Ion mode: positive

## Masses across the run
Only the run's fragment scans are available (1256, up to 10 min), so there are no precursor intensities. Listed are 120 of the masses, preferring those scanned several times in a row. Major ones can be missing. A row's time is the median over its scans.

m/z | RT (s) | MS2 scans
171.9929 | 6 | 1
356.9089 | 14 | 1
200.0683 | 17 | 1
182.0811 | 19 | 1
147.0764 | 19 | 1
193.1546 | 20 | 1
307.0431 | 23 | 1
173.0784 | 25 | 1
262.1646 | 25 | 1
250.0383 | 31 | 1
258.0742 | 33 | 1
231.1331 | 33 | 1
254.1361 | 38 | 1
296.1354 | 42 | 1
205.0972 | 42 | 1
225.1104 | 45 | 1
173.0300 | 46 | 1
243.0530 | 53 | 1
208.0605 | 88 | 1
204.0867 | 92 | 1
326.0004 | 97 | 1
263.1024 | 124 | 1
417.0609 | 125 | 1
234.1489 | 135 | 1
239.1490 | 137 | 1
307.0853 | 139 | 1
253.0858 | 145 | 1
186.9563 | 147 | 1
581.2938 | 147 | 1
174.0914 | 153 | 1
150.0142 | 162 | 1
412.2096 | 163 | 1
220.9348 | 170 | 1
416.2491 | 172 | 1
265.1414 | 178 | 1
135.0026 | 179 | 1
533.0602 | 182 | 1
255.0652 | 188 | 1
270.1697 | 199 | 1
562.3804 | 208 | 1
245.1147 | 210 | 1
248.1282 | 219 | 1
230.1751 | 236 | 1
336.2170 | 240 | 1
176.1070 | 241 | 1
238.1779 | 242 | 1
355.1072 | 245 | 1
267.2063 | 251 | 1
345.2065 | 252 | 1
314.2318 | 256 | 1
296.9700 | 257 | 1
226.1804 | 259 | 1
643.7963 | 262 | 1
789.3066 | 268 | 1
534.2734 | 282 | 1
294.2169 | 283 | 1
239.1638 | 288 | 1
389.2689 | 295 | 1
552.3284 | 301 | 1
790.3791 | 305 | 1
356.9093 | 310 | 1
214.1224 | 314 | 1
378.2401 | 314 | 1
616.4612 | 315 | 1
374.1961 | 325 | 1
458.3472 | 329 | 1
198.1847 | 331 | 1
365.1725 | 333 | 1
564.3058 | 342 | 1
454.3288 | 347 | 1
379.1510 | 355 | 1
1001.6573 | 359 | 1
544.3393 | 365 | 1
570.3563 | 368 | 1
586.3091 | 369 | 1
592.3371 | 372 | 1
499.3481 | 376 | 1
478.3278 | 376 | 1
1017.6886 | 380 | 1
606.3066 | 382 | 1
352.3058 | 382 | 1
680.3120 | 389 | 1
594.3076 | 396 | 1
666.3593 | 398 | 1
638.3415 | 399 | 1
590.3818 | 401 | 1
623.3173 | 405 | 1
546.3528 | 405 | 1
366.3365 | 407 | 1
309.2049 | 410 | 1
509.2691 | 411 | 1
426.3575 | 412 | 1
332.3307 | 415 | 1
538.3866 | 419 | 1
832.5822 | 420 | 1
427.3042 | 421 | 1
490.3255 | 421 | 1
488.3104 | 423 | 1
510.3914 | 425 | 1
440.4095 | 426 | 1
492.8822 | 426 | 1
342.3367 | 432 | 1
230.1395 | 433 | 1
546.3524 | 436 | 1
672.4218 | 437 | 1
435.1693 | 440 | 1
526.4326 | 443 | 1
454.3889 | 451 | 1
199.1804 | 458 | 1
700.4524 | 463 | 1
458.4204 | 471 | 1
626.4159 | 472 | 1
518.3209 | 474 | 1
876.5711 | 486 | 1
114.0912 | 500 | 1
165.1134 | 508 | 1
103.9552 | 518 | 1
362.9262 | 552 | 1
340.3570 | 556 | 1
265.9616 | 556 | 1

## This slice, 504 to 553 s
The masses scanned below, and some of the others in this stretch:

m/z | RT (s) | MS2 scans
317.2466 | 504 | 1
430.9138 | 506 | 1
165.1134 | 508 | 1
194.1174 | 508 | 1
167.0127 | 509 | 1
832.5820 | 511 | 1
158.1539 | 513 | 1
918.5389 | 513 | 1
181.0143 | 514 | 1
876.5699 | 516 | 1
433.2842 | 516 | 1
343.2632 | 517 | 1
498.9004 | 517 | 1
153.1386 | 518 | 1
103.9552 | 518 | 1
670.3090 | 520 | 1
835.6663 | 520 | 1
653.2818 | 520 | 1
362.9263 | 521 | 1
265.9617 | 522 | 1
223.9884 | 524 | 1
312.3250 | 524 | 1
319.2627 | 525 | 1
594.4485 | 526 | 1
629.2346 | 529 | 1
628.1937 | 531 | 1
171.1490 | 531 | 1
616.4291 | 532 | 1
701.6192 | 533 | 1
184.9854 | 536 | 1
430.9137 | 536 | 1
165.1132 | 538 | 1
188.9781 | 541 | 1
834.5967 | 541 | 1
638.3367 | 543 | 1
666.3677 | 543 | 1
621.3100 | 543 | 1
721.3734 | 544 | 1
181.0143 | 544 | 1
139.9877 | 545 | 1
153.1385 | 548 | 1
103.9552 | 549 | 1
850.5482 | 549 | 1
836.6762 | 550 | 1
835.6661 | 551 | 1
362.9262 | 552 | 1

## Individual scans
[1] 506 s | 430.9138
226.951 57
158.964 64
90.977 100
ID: Likely salt cluster ion. Estimated probability 0.84.

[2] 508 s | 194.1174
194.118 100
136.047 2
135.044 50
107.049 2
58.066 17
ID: [M]+ of C11H16NO2; best candidate, uncertain: (4-carboxyphenyl)methyl-trimethylazanium, C[N+](C)(C)Cc1ccc(C(=O)O)cc1. Estimated probability 0.58.
Candidates for C11H16NO2 [M]+, with the chance of each:
(4-carboxyphenyl)methyl-trimethylazanium, C[N+](C)(C)Cc1ccc(C(=O)O)cc1: 58%
(3-carboxyphenyl)methyl-trimethylazanium, C[N+](C)(C)Cc1cccc(C(=O)O)c1: 6%
not listed: 36%
Peak formulas, by exact mass:
58.066: C3H8N+
135.044: C8H7O2+ (C3H9N lost)
194.118: precursor

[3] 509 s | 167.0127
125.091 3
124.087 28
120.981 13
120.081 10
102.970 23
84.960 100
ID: Likely inorganic or metal-containing ion. Estimated probability 0.80.

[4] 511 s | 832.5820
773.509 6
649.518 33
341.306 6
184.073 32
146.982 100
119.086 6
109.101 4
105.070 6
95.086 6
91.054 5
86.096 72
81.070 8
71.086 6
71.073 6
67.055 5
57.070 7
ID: Likely formula C46H84NO8P ([M+Na]+, ion C46H84NNaO8P+). Estimated probability 0.85. Class: Glycerophospholipids.
Peak formulas, by exact mass:
57.070: C4H9+
67.055: C5H7+
71.086: C5H11+
81.070: C6H9+
86.096: C5H12N+
91.054: C7H7+
95.086: C7H11+
105.070: C8H9+
109.101: C8H13+
119.086: C9H11+
146.982: C2H5NaO4P+
341.306: C21H41O3+
773.509: C43H75NaO8P+ (C3H9N lost)

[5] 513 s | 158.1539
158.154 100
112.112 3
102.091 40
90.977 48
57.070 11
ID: Likely formula C9H19NO ([M+H]+, ion C9H20NO+). Estimated probability 0.90.
Peak formulas, by exact mass:
57.070: C4H9+
102.091: C5H12NO+ (C4H8 lost)
112.112: C7H14N+ (C2H6O lost)
158.154: precursor

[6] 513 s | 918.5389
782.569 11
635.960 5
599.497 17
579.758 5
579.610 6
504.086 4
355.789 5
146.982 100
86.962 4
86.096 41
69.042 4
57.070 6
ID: Small ions: 86.096 C5H12N+, 57.070 C4H9+. Possible markers: 86.096 (leucine or isoleucine immonium). No formula scored well. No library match.

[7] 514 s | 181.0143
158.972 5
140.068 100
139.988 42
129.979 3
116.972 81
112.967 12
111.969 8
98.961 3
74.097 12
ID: Likely inorganic or metal-containing ion. Estimated probability 0.80.

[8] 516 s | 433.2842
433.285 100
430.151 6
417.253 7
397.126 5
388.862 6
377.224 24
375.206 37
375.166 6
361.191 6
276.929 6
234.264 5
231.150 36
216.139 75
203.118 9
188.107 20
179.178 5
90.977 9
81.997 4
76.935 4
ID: [M+H]+ of C28H36N2O2, probably CCOc1ccc2c(c1)C(C)=CC(C)(C)N2c1cc(OCC)cc2c1NC(C)(C)C=C2C. Estimated probability 0.76. Class: Quinolines and derivatives.
Candidates for C28H36N2O2 [M+H]+, with the chance of each:
CCOc1ccc2c(c1)C(C)=CC(C)(C)N2c1cc(OCC)cc2c1NC(C)(C)C=C2C: 76%
CCOc1ccc2c(c1)C(C)=CC(C)(C)N2c1c(OCC)ccc2c1C(C)=CC(C)(C)N2: 4%
not listed: 20%
Peak formulas, by exact mass:
188.107: C12H14NO+
203.118: C12H15N2O+
216.139: C14H18NO+
231.150: C14H19N2O+
361.191: C23H25N2O2+ (C5H12 lost)
375.206: C24H27N2O2+ (C4H10 lost)
377.224: C24H29N2O2+ (C4H8 lost)
417.253: C27H33N2O2+ (CH4 lost)
433.285: precursor

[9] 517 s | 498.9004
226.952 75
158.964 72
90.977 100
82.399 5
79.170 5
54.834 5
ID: Likely salt cluster ion. Estimated probability 0.96.

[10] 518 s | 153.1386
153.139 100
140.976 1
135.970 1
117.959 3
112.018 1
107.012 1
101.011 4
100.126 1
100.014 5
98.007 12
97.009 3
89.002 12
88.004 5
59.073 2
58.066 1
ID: Ion formula probably C9H17N2+. This scan alone may not settle the call.

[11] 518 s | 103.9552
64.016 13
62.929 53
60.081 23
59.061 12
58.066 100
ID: No formula scored well. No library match.

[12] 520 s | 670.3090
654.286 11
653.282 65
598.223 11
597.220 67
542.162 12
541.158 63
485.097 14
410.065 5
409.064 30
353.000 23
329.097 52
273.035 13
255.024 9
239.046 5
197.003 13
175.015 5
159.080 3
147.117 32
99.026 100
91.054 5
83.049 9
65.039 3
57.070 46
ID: Mass differences fit NH3 to 653.282. Small ions: 147.117 C11H15+, 83.049 C5H7O+, 57.070 C4H9+. No formula scored well. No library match.

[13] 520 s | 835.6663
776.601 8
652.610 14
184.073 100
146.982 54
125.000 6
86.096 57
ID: Ion formula probably C47H93N2NaO6P+. Estimated probability 0.60.
Peak formulas, by exact mass:
86.096: C5H12N+
146.982: C2H5NaO4P+

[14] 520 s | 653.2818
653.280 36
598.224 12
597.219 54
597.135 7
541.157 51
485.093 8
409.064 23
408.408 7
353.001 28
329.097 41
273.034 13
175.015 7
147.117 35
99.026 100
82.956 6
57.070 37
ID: Mass differences fit C4H8 to 597.219. Small ions: 147.117 C11H15+, 57.070 C4H9+. No formula scored well. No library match.

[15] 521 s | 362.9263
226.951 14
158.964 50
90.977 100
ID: Likely salt cluster ion. Estimated probability 0.94.

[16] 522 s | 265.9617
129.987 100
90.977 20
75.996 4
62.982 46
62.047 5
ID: Likely inorganic or metal-containing ion. Estimated probability 0.80.

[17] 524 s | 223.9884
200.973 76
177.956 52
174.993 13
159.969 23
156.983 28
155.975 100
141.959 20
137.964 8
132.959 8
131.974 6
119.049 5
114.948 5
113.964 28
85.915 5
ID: Likely inorganic or metal-containing ion. Estimated probability 0.80.

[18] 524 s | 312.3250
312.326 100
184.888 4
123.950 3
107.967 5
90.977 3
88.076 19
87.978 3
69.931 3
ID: Ion formula probably C20H42NO+. This scan alone may not settle the call.

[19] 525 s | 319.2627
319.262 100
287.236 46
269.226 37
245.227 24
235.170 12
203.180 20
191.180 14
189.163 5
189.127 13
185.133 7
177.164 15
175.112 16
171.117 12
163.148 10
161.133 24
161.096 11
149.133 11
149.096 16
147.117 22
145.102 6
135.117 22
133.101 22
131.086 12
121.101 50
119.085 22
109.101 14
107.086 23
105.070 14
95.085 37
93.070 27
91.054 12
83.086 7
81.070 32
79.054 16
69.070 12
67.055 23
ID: A weak lead: FA 20:4 methyl ester, C21H34O2, [M+H]+. Estimated probability 0.54.
Peak formulas, by exact mass:
67.055: C5H7+
69.070: C5H9+
79.054: C6H7+
81.070: C6H9+
83.086: C6H11+
91.054: C7H7+
93.070: C7H9+
95.085: C7H11+
105.070: C8H9+
107.086: C8H11+
109.101: C8H13+
119.085: C9H11+
121.101: C9H13+
131.086: C10H11+
133.101: C10H13+
135.117: C10H15+
145.102: C11H13+
147.117: C11H15+
149.096: C10H13O+
149.133: C11H17+
161.096: C11H13O+
161.133: C12H17+
163.148: C12H19+
171.117: C13H15+
175.112: C12H15O+
177.164: C13H21+
189.127: C13H17O+
189.163: C14H21+
191.180: C14H23+
203.180: C15H23+
235.170: C15H23O2+ (C6H12 lost)
245.227: C18H29+ (C3H6O2 lost)
269.226: C20H29+
319.262: precursor

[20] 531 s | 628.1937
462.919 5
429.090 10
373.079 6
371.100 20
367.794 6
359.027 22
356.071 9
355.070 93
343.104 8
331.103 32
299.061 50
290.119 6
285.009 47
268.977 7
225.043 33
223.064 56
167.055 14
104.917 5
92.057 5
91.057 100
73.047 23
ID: Likely siloxane background ion. Estimated probability 0.95.

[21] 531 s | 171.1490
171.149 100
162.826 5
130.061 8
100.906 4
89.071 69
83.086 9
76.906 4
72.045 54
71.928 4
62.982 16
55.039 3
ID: [M+H]+ of C9H18N2O, probably 3-Cyclohexyl-1,1-dimethylurea, CN(C)C(=O)NC1CCCCC1. Estimated probability 0.71.
Candidates for C9H18N2O [M+H]+, with the chance of each:
3-Cyclohexyl-1,1-dimethylurea, CN(C)C(=O)NC1CCCCC1: 71%
not listed: 29%
Peak formulas, by exact mass:
72.045: C3H6NO+ (C6H13N lost)
83.086: C6H11+ (piece *C1CCCCC1)
89.071: C3H9N2O+ (C6H10 lost)
171.149: precursor

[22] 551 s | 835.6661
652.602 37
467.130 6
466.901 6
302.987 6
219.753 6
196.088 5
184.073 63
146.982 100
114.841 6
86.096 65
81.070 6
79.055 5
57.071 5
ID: Ion formula probably C47H93N2NaO6P+. Estimated probability 0.60.
Peak formulas, by exact mass:
57.071: C4H9+
79.055: C6H7+
81.070: C6H9+
86.096: C5H12N+
146.982: C2H5NaO4P+

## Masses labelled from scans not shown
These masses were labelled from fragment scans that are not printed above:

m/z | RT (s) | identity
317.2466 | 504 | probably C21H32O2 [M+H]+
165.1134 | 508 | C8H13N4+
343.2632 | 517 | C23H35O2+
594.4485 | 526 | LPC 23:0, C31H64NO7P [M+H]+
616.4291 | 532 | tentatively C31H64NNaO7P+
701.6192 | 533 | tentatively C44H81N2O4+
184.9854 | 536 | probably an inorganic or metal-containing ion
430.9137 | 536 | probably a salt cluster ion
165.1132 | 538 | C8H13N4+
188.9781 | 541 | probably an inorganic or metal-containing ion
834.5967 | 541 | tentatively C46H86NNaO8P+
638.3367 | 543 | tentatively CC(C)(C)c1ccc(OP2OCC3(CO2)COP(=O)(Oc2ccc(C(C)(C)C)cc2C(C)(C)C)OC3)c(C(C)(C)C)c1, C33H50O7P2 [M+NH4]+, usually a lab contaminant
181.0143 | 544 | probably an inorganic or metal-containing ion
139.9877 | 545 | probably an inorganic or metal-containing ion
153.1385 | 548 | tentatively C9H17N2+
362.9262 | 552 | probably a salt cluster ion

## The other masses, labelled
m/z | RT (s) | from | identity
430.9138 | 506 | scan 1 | probably a salt cluster ion
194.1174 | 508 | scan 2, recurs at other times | tentatively (4-carboxyphenyl)methyl-trimethylazanium, C11H16NO2 [M]+, usually a lab contaminant (perhaps background, or a peak's tail)
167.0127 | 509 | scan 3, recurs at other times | probably an inorganic or metal-containing ion (perhaps background, or a peak's tail)
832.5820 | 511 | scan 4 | probably C46H84NO8P [M+Na]+
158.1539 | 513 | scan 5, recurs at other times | probably C9H19NO [M+H]+ (perhaps background, or a peak's tail)
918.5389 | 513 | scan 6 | no label
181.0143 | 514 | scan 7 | probably an inorganic or metal-containing ion
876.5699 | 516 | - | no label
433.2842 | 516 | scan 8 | likely CCOc1ccc2c(c1)C(C)=CC(C)(C)N2c1cc(OCC)cc2c1NC(C)(C)C=C2C, C28H36N2O2 [M+H]+, usually a lab contaminant
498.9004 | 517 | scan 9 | probably a salt cluster ion
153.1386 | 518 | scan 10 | tentatively C9H17N2+
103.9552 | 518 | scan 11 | no label
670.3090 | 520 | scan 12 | no label
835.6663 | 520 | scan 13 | tentatively C47H93N2NaO6P+
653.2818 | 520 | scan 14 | no label
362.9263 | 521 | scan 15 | probably a salt cluster ion
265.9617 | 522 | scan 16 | probably an inorganic or metal-containing ion
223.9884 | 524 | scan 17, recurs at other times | probably an inorganic or metal-containing ion (perhaps background, or a peak's tail)
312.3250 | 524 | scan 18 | tentatively C20H42NO+
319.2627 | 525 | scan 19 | tentatively FA 20:4 methyl ester, C21H34O2 [M+H]+
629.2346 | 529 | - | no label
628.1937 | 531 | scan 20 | probably a siloxane background ion
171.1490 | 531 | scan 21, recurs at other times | likely 3-Cyclohexyl-1,1-dimethylurea, C9H18N2O [M+H]+ (perhaps background, or a peak's tail)
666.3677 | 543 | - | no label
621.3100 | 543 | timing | probably [M+H]+ of the molecule that gives 638.3367 (C33H50O7P2), usually a lab contaminant
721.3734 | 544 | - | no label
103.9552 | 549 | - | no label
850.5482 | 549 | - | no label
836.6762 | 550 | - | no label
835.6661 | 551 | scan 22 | tentatively C47H93N2NaO6P+

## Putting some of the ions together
- At 543 s, 2 masses probably come from one molecule, tentatively CC(C)(C)c1ccc(OP2OCC3(CO2)COP(=O)(Oc2ccc(C(C)(C)C)cc2C(C)(C)C)OC3)c(C(C)(C)C)c1 (C33H50O7P2), usually a lab contaminant: 638.3367 [M+NH4]+ and 621.3100 [M+H]+.